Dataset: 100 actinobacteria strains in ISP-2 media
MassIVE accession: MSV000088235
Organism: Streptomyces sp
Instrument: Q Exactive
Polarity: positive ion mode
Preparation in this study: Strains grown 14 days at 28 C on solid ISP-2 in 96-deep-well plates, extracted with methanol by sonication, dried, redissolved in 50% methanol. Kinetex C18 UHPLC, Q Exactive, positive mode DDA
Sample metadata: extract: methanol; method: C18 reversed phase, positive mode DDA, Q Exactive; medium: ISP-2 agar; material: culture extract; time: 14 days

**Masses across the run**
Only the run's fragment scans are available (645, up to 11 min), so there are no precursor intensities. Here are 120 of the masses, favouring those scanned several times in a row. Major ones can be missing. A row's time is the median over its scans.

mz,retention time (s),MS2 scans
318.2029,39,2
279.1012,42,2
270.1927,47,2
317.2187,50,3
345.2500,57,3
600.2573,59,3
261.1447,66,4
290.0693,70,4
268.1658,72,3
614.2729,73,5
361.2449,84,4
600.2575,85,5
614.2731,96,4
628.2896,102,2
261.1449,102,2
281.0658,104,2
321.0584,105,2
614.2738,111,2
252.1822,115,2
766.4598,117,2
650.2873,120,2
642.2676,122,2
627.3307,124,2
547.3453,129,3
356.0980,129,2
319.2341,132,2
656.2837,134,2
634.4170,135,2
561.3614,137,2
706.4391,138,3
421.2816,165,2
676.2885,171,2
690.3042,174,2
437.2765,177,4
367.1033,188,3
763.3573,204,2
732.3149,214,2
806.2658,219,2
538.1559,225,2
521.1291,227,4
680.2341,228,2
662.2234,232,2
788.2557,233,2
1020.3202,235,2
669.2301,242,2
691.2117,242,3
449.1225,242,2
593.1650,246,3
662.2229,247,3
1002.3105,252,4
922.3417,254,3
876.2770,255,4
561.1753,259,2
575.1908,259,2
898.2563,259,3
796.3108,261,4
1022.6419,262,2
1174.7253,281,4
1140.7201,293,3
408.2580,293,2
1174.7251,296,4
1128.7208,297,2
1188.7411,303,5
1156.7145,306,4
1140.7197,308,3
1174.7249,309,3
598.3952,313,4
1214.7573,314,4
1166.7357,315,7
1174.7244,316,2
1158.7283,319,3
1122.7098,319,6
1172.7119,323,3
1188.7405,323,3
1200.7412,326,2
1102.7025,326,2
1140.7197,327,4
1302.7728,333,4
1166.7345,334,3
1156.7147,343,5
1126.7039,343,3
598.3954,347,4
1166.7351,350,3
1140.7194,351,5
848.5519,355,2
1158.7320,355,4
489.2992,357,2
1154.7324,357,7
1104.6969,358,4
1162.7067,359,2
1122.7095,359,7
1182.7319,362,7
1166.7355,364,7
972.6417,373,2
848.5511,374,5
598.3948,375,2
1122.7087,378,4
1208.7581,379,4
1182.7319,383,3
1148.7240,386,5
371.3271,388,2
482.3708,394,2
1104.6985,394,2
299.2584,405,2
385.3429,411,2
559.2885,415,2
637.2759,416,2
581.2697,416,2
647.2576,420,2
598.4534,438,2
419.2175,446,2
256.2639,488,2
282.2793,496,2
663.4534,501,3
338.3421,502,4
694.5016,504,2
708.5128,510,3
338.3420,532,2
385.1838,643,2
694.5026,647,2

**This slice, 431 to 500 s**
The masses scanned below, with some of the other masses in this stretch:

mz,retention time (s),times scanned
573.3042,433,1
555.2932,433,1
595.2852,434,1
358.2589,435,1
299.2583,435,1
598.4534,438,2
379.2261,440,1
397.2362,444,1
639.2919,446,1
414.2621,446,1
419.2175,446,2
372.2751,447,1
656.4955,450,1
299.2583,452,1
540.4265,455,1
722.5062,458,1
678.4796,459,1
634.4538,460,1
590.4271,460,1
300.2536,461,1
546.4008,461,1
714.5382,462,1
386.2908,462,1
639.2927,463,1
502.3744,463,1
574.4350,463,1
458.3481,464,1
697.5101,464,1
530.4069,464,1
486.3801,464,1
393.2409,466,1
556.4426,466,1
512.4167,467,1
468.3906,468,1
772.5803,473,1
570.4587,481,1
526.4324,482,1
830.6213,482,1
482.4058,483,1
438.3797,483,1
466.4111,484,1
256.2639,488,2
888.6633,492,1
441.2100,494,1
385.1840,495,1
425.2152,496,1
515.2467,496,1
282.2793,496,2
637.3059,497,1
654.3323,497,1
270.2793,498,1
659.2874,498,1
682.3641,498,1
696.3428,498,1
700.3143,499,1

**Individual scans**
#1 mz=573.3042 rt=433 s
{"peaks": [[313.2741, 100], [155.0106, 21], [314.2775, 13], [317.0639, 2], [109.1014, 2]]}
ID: Likely the lipid LPI 16:0 (C25H49O12P, [M+H]+). Estimated probability 0.89.
Peak formulas, by exact mass:
- 155.0106 = C3H8O5P+
- 313.2741 = C19H37O3+

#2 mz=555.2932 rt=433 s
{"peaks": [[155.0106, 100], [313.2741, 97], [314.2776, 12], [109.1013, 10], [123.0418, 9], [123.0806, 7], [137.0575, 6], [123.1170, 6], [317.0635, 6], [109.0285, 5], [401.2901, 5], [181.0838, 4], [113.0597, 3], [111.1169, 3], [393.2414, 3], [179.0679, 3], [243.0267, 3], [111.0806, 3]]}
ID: Tentatively the lipid LPI 16:0 (C25H49O12P, [M+H-H2O]+). Another ion of the same compound would help confirm this. Estimated probability 0.53.
Peak formulas, by exact mass:
- 109.0285 = C6H5O2+
- 109.1013 = C8H13+
- 123.0806 = C8H11O+
- 123.1170 = C9H15+
- 155.0106 = C3H8O5P+
- 313.2741 = C19H37O3+
- 317.0635 = C9H18O10P+
- 401.2901 = C22H41O6+

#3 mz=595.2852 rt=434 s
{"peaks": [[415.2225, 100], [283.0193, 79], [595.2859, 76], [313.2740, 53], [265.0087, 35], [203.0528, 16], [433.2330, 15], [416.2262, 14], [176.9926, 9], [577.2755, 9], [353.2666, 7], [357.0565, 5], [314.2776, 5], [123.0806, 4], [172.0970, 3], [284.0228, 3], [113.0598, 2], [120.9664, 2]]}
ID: Appears at about the same time as scan 1, and together they fit one molecule, C25H49O12P, as [M+H]+ there and [M+Na]+ here. Likely the lipid LPI 16:0 (C25H49O12P, [M+Na]+). Estimated probability 0.83.
Peak formulas, by exact mass:
- 123.0806 = C8H11O+
- 176.9926 = C3H7NaO5P+
- 203.0528 = C6H12NaO6+
- 265.0087 = C6H11NaO8P+
- 283.0193 = C6H13NaO9P+
- 313.2740 = C19H37O3+
- 353.2666 = C19H38NaO4+
- 415.2225 = C19H37NaO6P+
- 433.2330 = C19H39NaO7P+
- 577.2755 = C25H47NaO11P+ loss of H2O
- 595.2859 = C25H49NaO12P+ precursor

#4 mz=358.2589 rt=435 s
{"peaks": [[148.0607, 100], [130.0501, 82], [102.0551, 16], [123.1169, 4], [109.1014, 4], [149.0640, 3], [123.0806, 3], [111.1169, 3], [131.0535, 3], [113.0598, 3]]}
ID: Level 2: C19H35NO5 | [M+H]+ | CCCCCCCCCCCCCC(=O)NC(CCC(=O)O)C(=O)O Branching and double-bond position are not determined by this spectrum.
Peak formulas, by exact mass:
- 102.0551 = C4H8NO2+
- 109.1014 = C8H13+
- 111.1169 = C8H15+
- 123.1169 = C9H15+
- 130.0501 = C5H8NO3+
- 148.0607 = C5H10NO4+

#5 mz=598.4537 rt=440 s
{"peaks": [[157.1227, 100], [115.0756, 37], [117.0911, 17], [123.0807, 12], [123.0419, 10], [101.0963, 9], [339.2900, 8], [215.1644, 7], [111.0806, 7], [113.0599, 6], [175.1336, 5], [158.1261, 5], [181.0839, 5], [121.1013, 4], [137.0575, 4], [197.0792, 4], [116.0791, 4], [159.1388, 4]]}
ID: Ion C30H64NO10+, likely [M+NH4]+ of C30H60O10; structure open. Estimated probability 0.83.
Chance of each structure for C30H60O10 [M+NH4]+:
- C=CCOCC(C)OCC(C)OCC(C)OCC(C)OCC(C)OCC(C)OCC(C)OCC(C)OCC(C)O (in silico), p=0.09
- C=CCOC(C)COC(C)COC(C)COC(C)COC(C)COC(C)COC(C)COC(C)COC(C)CO (in silico), p=0.06
- none of these, p=0.85
Peak formulas, by exact mass:
- 101.0963 = C6H13O+
- 111.0806 = C7H11O+
- 113.0599 = C6H9O2+
- 115.0756 = C6H11O2+
- 117.0911 = C6H13O2+
- 121.1013 = C9H13+
- 123.0807 = C8H11O+
- 157.1227 = C9H17O2+
- 175.1336 = C9H19O3+
- 215.1644 = C12H23O3+

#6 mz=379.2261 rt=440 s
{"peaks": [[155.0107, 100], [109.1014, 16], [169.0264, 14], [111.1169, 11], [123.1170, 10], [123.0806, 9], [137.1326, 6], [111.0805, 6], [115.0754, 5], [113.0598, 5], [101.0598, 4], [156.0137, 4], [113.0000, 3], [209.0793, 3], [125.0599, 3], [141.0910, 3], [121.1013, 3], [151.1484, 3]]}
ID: Tentative composition C18H36O6P+. Another ion of the same compound would help confirm this. Estimated probability 0.54.
Peak formulas, by exact mass:
- 109.1014 = C8H13+
- 111.0805 = C7H11O+
- 111.1169 = C8H15+
- 113.0598 = C6H9O2+
- 115.0754 = C6H11O2+
- 123.0806 = C8H11O+
- 123.1170 = C9H15+
- 137.1326 = C10H17+
- 155.0107 = C3H8O5P+
- 169.0264 = C4H10O5P+

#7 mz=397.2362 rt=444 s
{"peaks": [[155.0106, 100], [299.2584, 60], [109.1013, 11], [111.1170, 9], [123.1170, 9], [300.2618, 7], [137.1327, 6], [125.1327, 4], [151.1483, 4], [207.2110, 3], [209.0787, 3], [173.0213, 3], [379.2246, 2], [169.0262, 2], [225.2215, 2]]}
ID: Likely the lipid LPA 15:0 (C18H37O7P, [M+H]+). Estimated probability 0.84.
Peak formulas, by exact mass:
- 109.1013 = C8H13+
- 111.1170 = C8H15+
- 123.1170 = C9H15+
- 137.1327 = C10H17+
- 155.0106 = C3H8O5P+
- 299.2584 = C18H35O3+ loss of H3PO4

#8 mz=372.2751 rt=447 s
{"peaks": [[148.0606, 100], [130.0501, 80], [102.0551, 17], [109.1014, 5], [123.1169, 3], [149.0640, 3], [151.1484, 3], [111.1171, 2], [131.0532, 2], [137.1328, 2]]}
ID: Ion C20H38NO5+, likely [M+H]+ of C20H37NO5; structure open. Estimated probability 0.97.
Chance of each structure for C20H37NO5 [M+H]+:
- 2-(pentadecanoylamino)pentanedioic acid, CCCCCCCCCCCCCCC(=O)NC(CCC(=O)O)C(=O)O (in silico), p=0.10
- none of these, p=0.90
Peak formulas, by exact mass:
- 102.0551 = C4H8NO2+
- 109.1014 = C8H13+
- 130.0501 = C5H8NO3+
- 148.0606 = C5H10NO4+

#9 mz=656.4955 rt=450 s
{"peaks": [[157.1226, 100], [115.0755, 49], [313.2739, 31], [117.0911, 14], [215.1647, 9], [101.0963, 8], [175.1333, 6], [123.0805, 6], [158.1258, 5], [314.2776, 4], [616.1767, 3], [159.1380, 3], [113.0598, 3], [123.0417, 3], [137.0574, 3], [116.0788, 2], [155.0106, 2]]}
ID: Ion C33H70NO11+, likely [M+NH4]+ of C33H66O11; structure open. This scan alone may not settle the call. Estimated probability 0.74.
Chance of each structure for C33H66O11 [M+NH4]+:
- C=CCOCC(C)OCC(C)OCC(C)OCC(C)OCC(C)OCC(C)OCC(C)OCC(C)OCC(C)OCC(C)O (in silico), p=0.06
- C=CCOC(C)COC(C)COC(C)COC(C)COC(C)COC(C)COC(C)COC(C)COC(C)COC(C)CO (in silico), p=0.05
- C=CCOCCCOCCCOCCCOCCCOCCCOCCCOCCCOCCCOCCCOCC(C)O, p=0.04
- none of these, p=0.85
Peak formulas, by exact mass:
- 101.0963 = C6H13O+
- 115.0755 = C6H11O2+
- 117.0911 = C6H13O2+
- 123.0805 = C8H11O+
- 157.1226 = C9H17O2+
- 175.1333 = C9H19O3+
- 215.1647 = C12H23O3+
- 313.2739 = C19H37O3+

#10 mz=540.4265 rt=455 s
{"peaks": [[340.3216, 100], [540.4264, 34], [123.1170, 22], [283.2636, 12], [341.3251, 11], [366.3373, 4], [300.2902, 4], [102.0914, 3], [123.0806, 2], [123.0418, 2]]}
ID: The ion is C31H58NO6+. Estimated probability 0.96.
Peak formulas, by exact mass:
- 123.1170 = C9H15+
- 283.2636 = C18H35O2+
- 300.2902 = C18H38NO2+
- 340.3216 = C21H42NO2+
- 366.3373 = C23H44NO2+
- 540.4264 = C31H58NO6+ precursor

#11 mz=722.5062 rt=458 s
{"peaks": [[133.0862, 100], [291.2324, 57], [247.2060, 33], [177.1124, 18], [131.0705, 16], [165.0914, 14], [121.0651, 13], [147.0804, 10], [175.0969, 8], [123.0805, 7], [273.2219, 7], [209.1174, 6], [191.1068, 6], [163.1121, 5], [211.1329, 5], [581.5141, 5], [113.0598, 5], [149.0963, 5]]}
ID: [M+NH4]+ of C37H68O12; a weak lead is CCCCCCCCCc1ccc(OCCOCCOCCOCCOCCOCCOCCOCCOCCOCCOCCO)cc1 or something close to it. Estimated probability 0.53. Likely class: Phenol ethers.
Chance of each structure for C37H68O12 [M+NH4]+:
- CCCCCCCCCc1ccc(OCCOCCOCCOCCOCCOCCOCCOCCOCCOCCOCCO)cc1, p=0.39
- CCCCCCC(C)(C)c1ccc(OCCOCCOCCOCCOCCOCCOCCOCCOCCOCCOCCO)cc1, p=0.05
- CCC(C)CCC(CC)c1ccc(OCCOCCOCCOCCOCCOCCOCCOCCOCCOCCOCCO)cc1, p=0.05
- CCCCCC(C)(CC)c1ccc(OCCOCCOCCOCCOCCOCCOCCOCCOCCOCCOCCO)cc1, p=0.04
- none of these, p=0.47
Peak formulas, by exact mass:
- 113.0598 = C6H9O2+
- 121.0651 = C8H9O+
- 123.0805 = C8H11O+
- 131.0705 = C6H11O3+
- 133.0862 = C6H13O3+
- 147.0804 = C10H11O+
- 149.0963 = C10H13O+
- 163.1121 = C11H15O+
- 165.0914 = C10H13O2+
- 175.0969 = C8H15O4+
- 177.1124 = C8H17O4+
- 191.1068 = C12H15O2+
- 209.1174 = C12H17O3+
- 211.1329 = C12H19O3+
- 247.2060 = C17H27O+
- 273.2219 = C19H29O+
- 291.2324 = C19H31O2+
- 581.5141 = C36H69O5+

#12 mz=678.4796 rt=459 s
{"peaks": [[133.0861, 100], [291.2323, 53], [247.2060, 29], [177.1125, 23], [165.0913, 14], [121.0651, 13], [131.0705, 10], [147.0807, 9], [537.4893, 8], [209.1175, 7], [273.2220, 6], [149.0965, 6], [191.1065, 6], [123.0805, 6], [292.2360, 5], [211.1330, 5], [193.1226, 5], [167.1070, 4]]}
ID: [M+NH4]+ of C35H64O11; a weak lead is CCCCCCCCCc1ccc(OCCOCCOCCOCCOCCOCCOCCOCCOCCOCCO)cc1 or something close to it. Estimated probability 0.52.
Chance of each structure for C35H64O11 [M+NH4]+:
- CCCCCCCCCc1ccc(OCCOCCOCCOCCOCCOCCOCCOCCOCCOCCO)cc1, p=0.20
- CCCCCC(C)(CC)c1ccc(OCCOCCOCCOCCOCCOCCOCCOCCOCCOCCO)cc1, p=0.03
- none of these, p=0.77
Peak formulas, by exact mass:
- 121.0651 = C8H9O+
- 123.0805 = C8H11O+
- 131.0705 = C6H11O3+
- 133.0861 = C6H13O3+
- 147.0807 = C10H11O+
- 149.0965 = C10H13O+
- 165.0913 = C10H13O2+
- 167.1070 = C10H15O2+
- 177.1125 = C8H17O4+
- 191.1065 = C12H15O2+
- 193.1226 = C12H17O2+
- 209.1175 = C12H17O3+
- 211.1330 = C12H19O3+
- 247.2060 = C17H27O+
- 273.2220 = C19H29O+
- 291.2323 = C19H31O2+
- 537.4893 = C34H65O4+

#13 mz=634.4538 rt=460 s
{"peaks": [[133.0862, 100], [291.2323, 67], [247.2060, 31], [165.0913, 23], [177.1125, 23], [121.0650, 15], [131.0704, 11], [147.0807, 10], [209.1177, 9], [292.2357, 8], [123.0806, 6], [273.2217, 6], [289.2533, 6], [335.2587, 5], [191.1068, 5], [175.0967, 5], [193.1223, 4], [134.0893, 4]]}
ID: Tentatively Nonoxynol-9, CCCCCCCCCc1ccc(OCCOCCOCCOCCOCCOCCOCCOCCOCCO)cc1 (C33H60O10, [M+NH4]+). Estimated probability 0.65.
Chance of each structure for C33H60O10 [M+NH4]+:
- Nonoxynol-9, CCCCCCCCCc1ccc(OCCOCCOCCOCCOCCOCCOCCOCCOCCO)cc1, p=0.65
- CCC(C)CC(C)(CC)c1ccc(OCCOCCOCCOCCOCCOCCOCCOCCOCCO)cc1, p=0.06
- CCC(C)CCC(CC)c1ccc(OCCOCCOCCOCCOCCOCCOCCOCCOCCO)cc1, p=0.05
- CCCCCCC(C)(C)c1ccc(OCCOCCOCCOCCOCCOCCOCCOCCOCCO)cc1, p=0.04
- none of these, p=0.20
Peak formulas, by exact mass:
- 121.0650 = C8H9O+
- 123.0806 = C8H11O+
- 131.0704 = C6H11O3+
- 133.0862 = C6H13O3+
- 147.0807 = C10H11O+
- 165.0913 = C10H13O2+
- 175.0967 = C8H15O4+
- 177.1125 = C8H17O4+
- 191.1068 = C12H15O2+
- 209.1177 = C12H17O3+
- 247.2060 = C17H27O+
- 273.2217 = C19H29O+
- 289.2533 = C20H33O+
- 291.2323 = C19H31O2+
- 335.2587 = C21H35O3+

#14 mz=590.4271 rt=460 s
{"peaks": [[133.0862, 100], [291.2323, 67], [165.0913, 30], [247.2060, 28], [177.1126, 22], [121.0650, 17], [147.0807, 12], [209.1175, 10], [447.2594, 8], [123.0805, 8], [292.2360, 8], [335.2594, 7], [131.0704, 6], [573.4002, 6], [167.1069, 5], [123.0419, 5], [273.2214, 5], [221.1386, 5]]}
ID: [M+NH4]+ of C31H56O9; a weak lead is CCCCCCCCCc1ccc(OCCOCCOCCOCCOCCOCCOCCOCCO)cc1 or something close to it. Estimated probability 0.52.
Chance of each structure for C31H56O9 [M+NH4]+:
- CCCCCCCCCc1ccc(OCCOCCOCCOCCOCCOCCOCCOCCO)cc1, p=0.32
- CCCCCCC(C)(C)c1ccc(OCCOCCOCCOCCOCCOCCOCCOCCO)cc1, p=0.06
- CCC(C)CCC(CC)c1ccc(OCCOCCOCCOCCOCCOCCOCCOCCO)cc1, p=0.04
- CCCCC(CCCC)c1ccc(OCCOCCOCCOCCOCCOCCOCCOCCO)cc1, p=0.04
- CCCCCC(C)(CC)c1ccc(OCCOCCOCCOCCOCCOCCOCCOCCO)cc1, p=0.03
- none of these, p=0.51
Peak formulas, by exact mass:
- 121.0650 = C8H9O+
- 123.0805 = C8H11O+
- 131.0704 = C6H11O3+
- 147.0807 = C10H11O+
- 165.0913 = C10H13O2+
- 167.1069 = C10H15O2+
- 209.1175 = C12H17O3+
- 247.2060 = C17H27O+
- 273.2214 = C19H29O+
- 291.2323 = C19H31O2+
- 447.2594 = C22H39O9+
- 573.4002 = C31H57O9+ loss of NH3

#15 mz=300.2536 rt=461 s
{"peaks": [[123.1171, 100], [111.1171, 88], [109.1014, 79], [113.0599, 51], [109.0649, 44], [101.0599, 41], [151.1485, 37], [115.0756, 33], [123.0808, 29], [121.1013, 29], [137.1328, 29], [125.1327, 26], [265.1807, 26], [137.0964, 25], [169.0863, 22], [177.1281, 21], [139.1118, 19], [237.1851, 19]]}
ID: Ion C17H34NO3+, likely [M+H]+ of C17H33NO3; structure open. Estimated probability 0.91.
Peak formulas, by exact mass:
- 101.0599 = C5H9O2+
- 109.0649 = C7H9O+
- 109.1014 = C8H13+
- 111.1171 = C8H15+
- 113.0599 = C6H9O2+
- 115.0756 = C6H11O2+
- 121.1013 = C9H13+
- 123.0808 = C8H11O+
- 123.1171 = C9H15+
- 125.1327 = C9H17+
- 137.0964 = C9H13O+
- 137.1328 = C10H17+
- 139.1118 = C9H15O+
- 151.1485 = C11H19+
- 237.1851 = C15H25O2+

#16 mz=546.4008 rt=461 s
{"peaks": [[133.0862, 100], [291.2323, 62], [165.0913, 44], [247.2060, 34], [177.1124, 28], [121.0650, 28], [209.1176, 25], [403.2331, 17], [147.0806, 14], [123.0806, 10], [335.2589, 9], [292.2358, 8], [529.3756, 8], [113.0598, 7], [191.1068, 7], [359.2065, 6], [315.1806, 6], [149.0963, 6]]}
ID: [M+NH4]+ of C29H52O8; a weak lead is CCCCCCCCCc1ccc(OCCOCCOCCOCCOCCOCCOCCO)cc1 or something close to it. Estimated probability 0.51.
Chance of each structure for C29H52O8 [M+NH4]+:
- CCCCCCCCCc1ccc(OCCOCCOCCOCCOCCOCCOCCO)cc1, p=0.21
- CCCCCCC(C)(C)c1ccc(OCCOCCOCCOCCOCCOCCOCCO)cc1, p=0.17
- none of these, p=0.62
Peak formulas, by exact mass:
- 113.0598 = C6H9O2+
- 121.0650 = C8H9O+
- 123.0806 = C8H11O+
- 147.0806 = C10H11O+
- 149.0963 = C10H13O+
- 165.0913 = C10H13O2+
- 191.1068 = C12H15O2+
- 209.1176 = C12H17O3+
- 247.2060 = C17H27O+
- 291.2323 = C19H31O2+
- 315.1806 = C16H27O6+
- 359.2065 = C18H31O7+
- 403.2331 = C20H35O8+
- 529.3756 = C29H53O8+ loss of NH3

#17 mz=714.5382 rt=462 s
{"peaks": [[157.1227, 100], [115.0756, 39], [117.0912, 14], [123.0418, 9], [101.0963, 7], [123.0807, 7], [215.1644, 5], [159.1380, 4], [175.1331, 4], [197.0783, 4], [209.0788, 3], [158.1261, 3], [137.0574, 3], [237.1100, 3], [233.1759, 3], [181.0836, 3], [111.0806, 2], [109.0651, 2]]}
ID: Tentative composition C36H76NO12+. Estimated probability 0.54.
Chance of each structure for C36H72O12 [M+NH4]+:
- C=CCOCC(C)OCC(C)OCC(C)OCC(C)OCC(C)OCC(C)OCC(C)OCC(C)OCC(C)OCC(C)OCC(C)O (in silico), p=0.09
- C=CCOC(C)COC(C)COC(C)COC(C)COC(C)COC(C)COC(C)COC(C)COC(C)COC(C)COC(C)CO (in silico), p=0.04
- none of these, p=0.87
Peak formulas, by exact mass:
- 101.0963 = C6H13O+
- 115.0756 = C6H11O2+
- 117.0912 = C6H13O2+
- 123.0807 = C8H11O+
- 157.1227 = C9H17O2+
- 159.1380 = C9H19O2+
- 175.1331 = C9H19O3+
- 215.1644 = C12H23O3+

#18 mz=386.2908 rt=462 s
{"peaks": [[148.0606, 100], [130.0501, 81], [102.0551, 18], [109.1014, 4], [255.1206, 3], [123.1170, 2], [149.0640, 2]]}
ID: C21H39NO5, [M+H]+, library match (level 2). SMILES CCCCCCCCCCCCCCCC(=O)NC(CCC(=O)O)C(=O)O Branching and double-bond position are not determined by this spectrum.
Peak formulas, by exact mass:
- 102.0551 = C4H8NO2+
- 109.1014 = C8H13+
- 123.1170 = C9H15+
- 130.0501 = C5H8NO3+
- 148.0606 = C5H10NO4+

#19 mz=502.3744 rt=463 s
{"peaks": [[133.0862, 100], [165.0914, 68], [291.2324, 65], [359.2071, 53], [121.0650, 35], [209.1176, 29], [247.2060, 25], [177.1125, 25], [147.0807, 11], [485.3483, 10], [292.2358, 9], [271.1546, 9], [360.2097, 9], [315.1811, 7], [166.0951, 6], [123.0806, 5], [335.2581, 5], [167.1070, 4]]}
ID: [M+NH4]+ of C27H48O7; a weak lead is CCCCCCCCCc1ccc(OCCOCCOCCOCCOCCOCCO)cc1 or something close to it. Estimated probability 0.51.
Chance of each structure for C27H48O7 [M+NH4]+:
- CCCCCCCCCc1ccc(OCCOCCOCCOCCOCCOCCO)cc1, p=0.37
- CCCCCCC(C)(C)c1ccc(OCCOCCOCCOCCOCCOCCO)cc1, p=0.29
- CCC(C)CCC(CC)c1ccc(OCCOCCOCCOCCOCCOCCO)cc1, p=0.04
- none of these, p=0.30
Peak formulas, by exact mass:
- 121.0650 = C8H9O+
- 123.0806 = C8H11O+
- 147.0807 = C10H11O+
- 165.0914 = C10H13O2+
- 167.1070 = C10H15O2+
- 209.1176 = C12H17O3+
- 247.2060 = C17H27O+
- 271.1546 = C14H23O5+
- 315.1811 = C16H27O6+
- 359.2071 = C18H31O7+
- 485.3483 = C27H49O7+ loss of NH3

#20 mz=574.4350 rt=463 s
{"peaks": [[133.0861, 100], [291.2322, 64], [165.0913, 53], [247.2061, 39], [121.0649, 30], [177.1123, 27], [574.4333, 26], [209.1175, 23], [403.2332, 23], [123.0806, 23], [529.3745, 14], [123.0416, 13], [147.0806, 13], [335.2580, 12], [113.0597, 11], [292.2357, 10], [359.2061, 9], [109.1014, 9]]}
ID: By mass alone: 133.0861 C6H13O3+, 123.0806 C8H11O+, 121.0649 C8H9O+, 113.0597 C6H9O2+, 109.1014 C8H13+. Possible markers: 133.0861 (polyethylene glycol unit). No confident formula. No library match.

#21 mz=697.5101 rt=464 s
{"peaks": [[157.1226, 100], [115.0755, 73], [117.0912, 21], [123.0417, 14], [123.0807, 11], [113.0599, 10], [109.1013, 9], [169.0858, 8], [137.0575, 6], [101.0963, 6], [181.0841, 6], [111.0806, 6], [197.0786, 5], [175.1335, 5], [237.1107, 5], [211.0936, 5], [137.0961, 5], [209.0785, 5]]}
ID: By mass alone: 157.1226 C9H17O2+, 123.0807 C8H11O+, 117.0912 C6H13O2+, 115.0755 C6H11O2+, 113.0599 C6H9O2+, 111.0806 C7H11O+, 109.1013 C8H13+, 101.0963 C6H13O+. No confident formula. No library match.

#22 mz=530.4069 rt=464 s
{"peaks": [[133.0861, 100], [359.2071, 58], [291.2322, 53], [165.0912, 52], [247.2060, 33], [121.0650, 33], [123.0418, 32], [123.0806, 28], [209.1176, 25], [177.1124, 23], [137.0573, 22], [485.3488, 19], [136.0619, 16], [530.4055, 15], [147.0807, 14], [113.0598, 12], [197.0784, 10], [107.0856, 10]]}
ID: Neutral losses: C2H7N to 485.3488. By mass alone: 133.0861 C6H13O3+, 123.0806 C8H11O+, 121.0650 C8H9O+, 113.0598 C6H9O2+, 107.0856 C8H11+. Possible markers: 133.0861 (polyethylene glycol unit). Candidate ion formulas, none certain: C29H56NO7+, score 0.20. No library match.

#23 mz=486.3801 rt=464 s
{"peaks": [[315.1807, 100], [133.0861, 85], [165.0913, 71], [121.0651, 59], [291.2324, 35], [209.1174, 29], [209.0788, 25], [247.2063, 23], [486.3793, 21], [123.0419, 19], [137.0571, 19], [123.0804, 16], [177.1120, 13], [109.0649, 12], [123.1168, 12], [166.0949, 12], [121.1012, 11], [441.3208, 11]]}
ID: Tentative composition C27H52NO6+. Estimated probability 0.51.
Peak formulas, by exact mass:
- 109.0649 = C7H9O+
- 121.0651 = C8H9O+
- 121.1012 = C9H13+
- 123.0804 = C8H11O+
- 123.1168 = C9H15+
- 165.0913 = C10H13O2+
- 209.1174 = C12H17O3+
- 247.2063 = C17H27O+
- 315.1807 = C16H27O6+
- 441.3208 = C25H45O6+ loss of C2H7N
- 486.3793 = C27H52NO6+ precursor

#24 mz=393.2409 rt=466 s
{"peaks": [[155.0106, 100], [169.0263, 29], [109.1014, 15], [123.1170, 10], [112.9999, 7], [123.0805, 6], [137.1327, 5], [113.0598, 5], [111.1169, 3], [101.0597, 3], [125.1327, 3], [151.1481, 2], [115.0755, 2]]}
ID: By mass alone: 137.1327 C10H17+, 123.1170 C9H15+, 123.0805 C8H11O+, 109.1014 C8H13+. Candidate ion formulas, none certain: C19H38O6P+, score 0.43. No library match.

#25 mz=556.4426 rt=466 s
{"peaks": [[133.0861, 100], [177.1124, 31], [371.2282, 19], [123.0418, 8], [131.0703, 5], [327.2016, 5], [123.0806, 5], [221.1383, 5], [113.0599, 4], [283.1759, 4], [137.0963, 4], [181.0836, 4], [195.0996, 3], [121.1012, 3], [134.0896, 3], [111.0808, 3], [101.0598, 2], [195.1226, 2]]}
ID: [M+NH4]+ of C28H58O9; a weak lead is Octaethylene glycol monododecyl ether, CCCCCCCCCCCCOCCOCCOCCOCCOCCOCCOCCOCCO or something close to it. Estimated probability 0.66.
Peak formulas, by exact mass:
- 113.0599 = C6H9O2+
- 123.0806 = C8H11O+
- 131.0703 = C6H11O3+
- 133.0861 = C6H13O3+
- 177.1124 = C8H17O4+
- 221.1383 = C10H21O5+
- 327.2016 = C14H31O8+
- 371.2282 = C16H35O9+

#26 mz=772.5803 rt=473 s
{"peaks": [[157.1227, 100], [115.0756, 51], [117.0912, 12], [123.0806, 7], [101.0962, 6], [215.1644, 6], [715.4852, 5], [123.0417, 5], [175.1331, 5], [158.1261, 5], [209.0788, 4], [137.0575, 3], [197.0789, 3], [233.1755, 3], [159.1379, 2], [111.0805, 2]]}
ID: Tentative composition C39H82NO13+. Estimated probability 0.53.
Chance of each structure for C39H78O13 [M+NH4]+:
- C=CCOCC(C)OCC(C)OCC(C)OCC(C)OCC(C)OCC(C)OCC(C)OCC(C)OCC(C)OCC(C)OCC(C)OCC(C)O (in silico), p=0.09
- C=CCOC(C)COC(C)COC(C)COC(C)COC(C)COC(C)COC(C)COC(C)COC(C)COC(C)COC(C)COC(C)CO (in silico), p=0.04
- none of these, p=0.87
Peak formulas, by exact mass:
- 101.0962 = C6H13O+
- 115.0756 = C6H11O2+
- 117.0912 = C6H13O2+
- 123.0806 = C8H11O+
- 157.1227 = C9H17O2+
- 175.1331 = C9H19O3+
- 215.1644 = C12H23O3+

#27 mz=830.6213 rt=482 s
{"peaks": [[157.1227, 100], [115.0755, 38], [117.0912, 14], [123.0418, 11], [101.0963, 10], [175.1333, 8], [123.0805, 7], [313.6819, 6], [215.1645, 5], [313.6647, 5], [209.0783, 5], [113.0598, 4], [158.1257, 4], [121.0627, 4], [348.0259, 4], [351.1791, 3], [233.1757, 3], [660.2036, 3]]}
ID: Tentative composition C42H88NO14+. Estimated probability 0.65.
Chance of each structure for C42H84O14 [M+NH4]+:
- C=CCOC(C)COC(C)COC(C)COC(C)COC(C)COC(C)COC(C)COC(C)COC(C)COC(C)COC(C)COC(C)COC(C)CO (in silico), p=0.06
- C=CCOCC(C)OCC(C)OCC(C)OCC(C)OCC(C)OCC(C)OCC(C)OCC(C)OCC(C)OCC(C)OCC(C)OCC(C)OCC(C)O (in silico), p=0.06
- none of these, p=0.88
Peak formulas, by exact mass:
- 101.0963 = C6H13O+
- 113.0598 = C6H9O2+
- 115.0755 = C6H11O2+
- 117.0912 = C6H13O2+
- 123.0805 = C8H11O+
- 157.1227 = C9H17O2+
- 175.1333 = C9H19O3+
- 215.1645 = C12H23O3+

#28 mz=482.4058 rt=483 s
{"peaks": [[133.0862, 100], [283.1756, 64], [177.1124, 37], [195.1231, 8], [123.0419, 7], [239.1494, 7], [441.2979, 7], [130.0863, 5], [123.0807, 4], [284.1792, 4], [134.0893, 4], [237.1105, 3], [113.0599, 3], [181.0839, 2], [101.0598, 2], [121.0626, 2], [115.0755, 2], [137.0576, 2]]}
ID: Ion C25H56NO7+, likely [M+NH4]+ of C25H52O7; structure open. Estimated probability 0.89.
Chance of each structure for C25H52O7 [M+NH4]+:
- CCCCCCCCCCCCCOCCOCCOCCOCCOCCOCCO, p=0.24
- CCCCCCCCCCCC(C)OCCOCCOCCOCCOCCOCCO (in silico), p=0.08
- none of these, p=0.68
Peak formulas, by exact mass:
- 123.0807 = C8H11O+
- 195.1231 = C8H19O5+
- 239.1494 = C10H23O6+
- 283.1756 = C12H27O7+

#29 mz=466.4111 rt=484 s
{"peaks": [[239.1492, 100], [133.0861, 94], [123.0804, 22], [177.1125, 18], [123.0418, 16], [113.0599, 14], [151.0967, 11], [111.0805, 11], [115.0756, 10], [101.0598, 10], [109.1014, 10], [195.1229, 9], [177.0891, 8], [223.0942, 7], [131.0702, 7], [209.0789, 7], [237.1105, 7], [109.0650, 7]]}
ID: Tentative composition C25H56NO6+. Estimated probability 0.57.
Chance of each structure for C25H52O6 [M+NH4]+:
- CCCCCCCCCCCCCCCOCCOCCOCCOCCOCCO, p=0.22
- CCCCCCCCCCCCCC(C)OCCOCCOCCOCCOCCO (in silico), p=0.03
- none of these, p=0.75
Peak formulas, by exact mass:
- 101.0598 = C5H9O2+
- 109.0650 = C7H9O+
- 109.1014 = C8H13+
- 111.0805 = C7H11O+
- 113.0599 = C6H9O2+
- 115.0756 = C6H11O2+
- 123.0804 = C8H11O+
- 131.0702 = C6H11O3+
- 151.0967 = C6H15O4+
- 195.1229 = C8H19O5+
- 239.1492 = C10H23O6+

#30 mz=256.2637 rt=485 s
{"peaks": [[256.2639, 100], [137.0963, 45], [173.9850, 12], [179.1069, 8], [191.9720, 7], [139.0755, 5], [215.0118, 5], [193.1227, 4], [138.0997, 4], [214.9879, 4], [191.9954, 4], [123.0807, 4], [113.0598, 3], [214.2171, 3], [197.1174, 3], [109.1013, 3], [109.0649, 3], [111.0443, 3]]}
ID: Candidate ion formulas, none certain: C16H34NO+, score 0.13. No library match.

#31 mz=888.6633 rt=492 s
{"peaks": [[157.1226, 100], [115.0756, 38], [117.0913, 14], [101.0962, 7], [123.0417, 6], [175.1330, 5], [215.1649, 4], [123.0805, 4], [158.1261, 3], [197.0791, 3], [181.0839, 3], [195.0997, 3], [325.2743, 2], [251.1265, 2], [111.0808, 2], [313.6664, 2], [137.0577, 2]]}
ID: Tentative composition C45H94NO15+. Estimated probability 0.55.
Peak formulas, by exact mass:
- 101.0962 = C6H13O+
- 115.0756 = C6H11O2+
- 117.0913 = C6H13O2+
- 157.1226 = C9H17O2+
- 175.1330 = C9H19O3+

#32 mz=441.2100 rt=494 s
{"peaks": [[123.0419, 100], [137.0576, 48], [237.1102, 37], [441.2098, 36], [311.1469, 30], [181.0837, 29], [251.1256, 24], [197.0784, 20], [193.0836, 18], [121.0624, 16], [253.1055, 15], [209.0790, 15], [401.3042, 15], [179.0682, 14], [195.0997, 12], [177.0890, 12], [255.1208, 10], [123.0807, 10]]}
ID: Ion C20H34NaO9+, likely [M+Na]+ of C20H34O9; structure open. Estimated probability 0.86.
Peak formulas, by exact mass:
- 121.0624 = C6H10NaO+
- 123.0419 = C5H8NaO2+
- 123.0807 = C8H11O+
- 137.0576 = C6H10NaO2+
- 177.0890 = C9H14NaO2+
- 179.0682 = C8H12NaO3+
- 181.0837 = C8H14NaO3+
- 193.0836 = C9H14NaO3+
- 195.0997 = C9H16NaO3+
- 197.0784 = C8H14NaO4+
- 209.0790 = C9H14NaO4+
- 237.1102 = C11H18NaO4+
- 251.1256 = C12H20NaO4+
- 253.1055 = C11H18NaO5+
- 255.1208 = C11H20NaO5+
- 311.1469 = C14H24NaO6+
- 441.2098 = C20H34NaO9+ precursor

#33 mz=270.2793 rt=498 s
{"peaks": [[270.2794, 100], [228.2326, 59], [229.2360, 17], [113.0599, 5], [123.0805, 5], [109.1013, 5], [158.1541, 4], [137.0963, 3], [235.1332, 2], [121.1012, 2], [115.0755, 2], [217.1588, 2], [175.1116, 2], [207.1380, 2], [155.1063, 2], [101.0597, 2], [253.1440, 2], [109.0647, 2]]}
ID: The ion is C17H36NO+. Estimated probability 0.95.
Chance of each structure for C17H35NO [M+H]+:
- N-propyltetradecanamide, CCCCCCCCCCCCCC(=O)NCCC, p=0.16
- N-(propan-2-yl)tetradecanamide, CCCCCCCCCCCCCC(=O)NC(C)C, p=0.04
- none of these, p=0.80
Peak formulas, by exact mass:
- 109.1013 = C8H13+
- 158.1541 = C9H20NO+
- 228.2326 = C14H30NO+ loss of C3H6
- 270.2794 = C17H36NO+ precursor

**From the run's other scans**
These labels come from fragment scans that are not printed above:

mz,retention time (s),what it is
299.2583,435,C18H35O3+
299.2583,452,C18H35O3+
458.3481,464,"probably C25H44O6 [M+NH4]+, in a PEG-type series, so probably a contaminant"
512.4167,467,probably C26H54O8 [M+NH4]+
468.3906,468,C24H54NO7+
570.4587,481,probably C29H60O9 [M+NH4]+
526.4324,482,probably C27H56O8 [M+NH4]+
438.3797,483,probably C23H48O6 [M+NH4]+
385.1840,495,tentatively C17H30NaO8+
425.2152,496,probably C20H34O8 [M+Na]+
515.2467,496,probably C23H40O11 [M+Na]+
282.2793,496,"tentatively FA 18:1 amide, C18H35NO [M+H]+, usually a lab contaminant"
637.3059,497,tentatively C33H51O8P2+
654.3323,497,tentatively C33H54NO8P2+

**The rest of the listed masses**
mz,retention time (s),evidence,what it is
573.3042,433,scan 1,"likely LPI 16:0, C25H49O12P [M+H]+"
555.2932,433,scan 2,"tentatively LPI 16:0, C25H49O12P [M+H-H2O]+"
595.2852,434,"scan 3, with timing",probably [M+Na]+ of the molecule that gives 573.3042 (likely LPI 16:0)
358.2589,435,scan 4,"putatively CCCCCCCCCCCCCC(=O)NC(CCC(=O)O)C(=O)O or an isomer, C19H35NO5 [M+H]+"
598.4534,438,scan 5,probably C30H60O10 [M+NH4]+
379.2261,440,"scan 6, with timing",probably [M+H-H2O]+ of the molecule that gives 397.2362 (likely LPA 15:0)
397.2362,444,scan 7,"likely LPA 15:0, C18H37O7P [M+H]+"
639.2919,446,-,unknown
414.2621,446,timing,probably [M+NH4]+ of the molecule that gives 397.2362 (likely LPA 15:0)
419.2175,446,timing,probably [M+Na]+ of the molecule that gives 397.2362 (likely LPA 15:0)
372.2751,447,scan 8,probably C20H37NO5 [M+H]+
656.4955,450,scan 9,probably C33H66O11 [M+NH4]+
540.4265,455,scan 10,C31H58NO6+
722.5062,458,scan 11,"tentatively CCCCCCCCCc1ccc(OCCOCCOCCOCCOCCOCCOCCOCCOCCOCCOCCO)cc1 or an isomer, C37H68O12 [M+NH4]+, usually a lab contaminant"
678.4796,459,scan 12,"tentatively CCCCCCCCCc1ccc(OCCOCCOCCOCCOCCOCCOCCOCCOCCOCCO)cc1 or an isomer, C35H64O11 [M+NH4]+, usually a lab contaminant"
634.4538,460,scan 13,"tentatively Nonoxynol-9, C33H60O10 [M+NH4]+, usually a lab contaminant"
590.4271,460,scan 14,"tentatively CCCCCCCCCc1ccc(OCCOCCOCCOCCOCCOCCOCCOCCO)cc1 or an isomer, C31H56O9 [M+NH4]+, usually a lab contaminant"
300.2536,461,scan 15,probably C17H33NO3 [M+H]+
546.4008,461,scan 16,"tentatively CCCCCCCCCc1ccc(OCCOCCOCCOCCOCCOCCOCCO)cc1 or an isomer, C29H52O8 [M+NH4]+, usually a lab contaminant"
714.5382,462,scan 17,tentatively C36H76NO12+
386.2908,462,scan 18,"putatively CCCCCCCCCCCCCCCC(=O)NC(CCC(=O)O)C(=O)O or an isomer, C21H39NO5 [M+H]+"
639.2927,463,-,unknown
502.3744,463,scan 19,"tentatively CCCCCCCCCc1ccc(OCCOCCOCCOCCOCCOCCO)cc1 or an isomer, C27H48O7 [M+NH4]+, usually a lab contaminant"
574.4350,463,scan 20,unknown
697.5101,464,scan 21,unknown
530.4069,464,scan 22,unknown
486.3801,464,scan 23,tentatively C27H52NO6+
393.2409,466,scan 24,unknown
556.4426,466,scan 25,"tentatively Octaethylene glycol monododecyl ether or an isomer, C28H58O9 [M+NH4]+, usually a lab contaminant"
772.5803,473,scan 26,tentatively C39H82NO13+
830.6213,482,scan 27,tentatively C42H88NO14+
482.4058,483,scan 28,probably C25H52O7 [M+NH4]+
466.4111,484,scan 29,tentatively C25H56NO6+
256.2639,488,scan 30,unknown
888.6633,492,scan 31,tentatively C45H94NO15+
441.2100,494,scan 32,probably C20H34O9 [M+Na]+
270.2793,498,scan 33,C17H36NO+
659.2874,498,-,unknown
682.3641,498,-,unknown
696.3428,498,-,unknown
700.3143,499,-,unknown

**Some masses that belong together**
- At 433 s, 2 masses probably come from one molecule, likely LPI 16:0 (C25H49O12P): 573.3042 [M+H]+ and 595.2852 [M+Na]+.
- At 444 s, 4 masses probably come from one molecule, likely LPA 15:0 (C18H37O7P): 397.2362 [M+H]+, 419.2175 [M+Na]+, 414.2621 [M+NH4]+ and 379.2261 [M+H-H2O]+.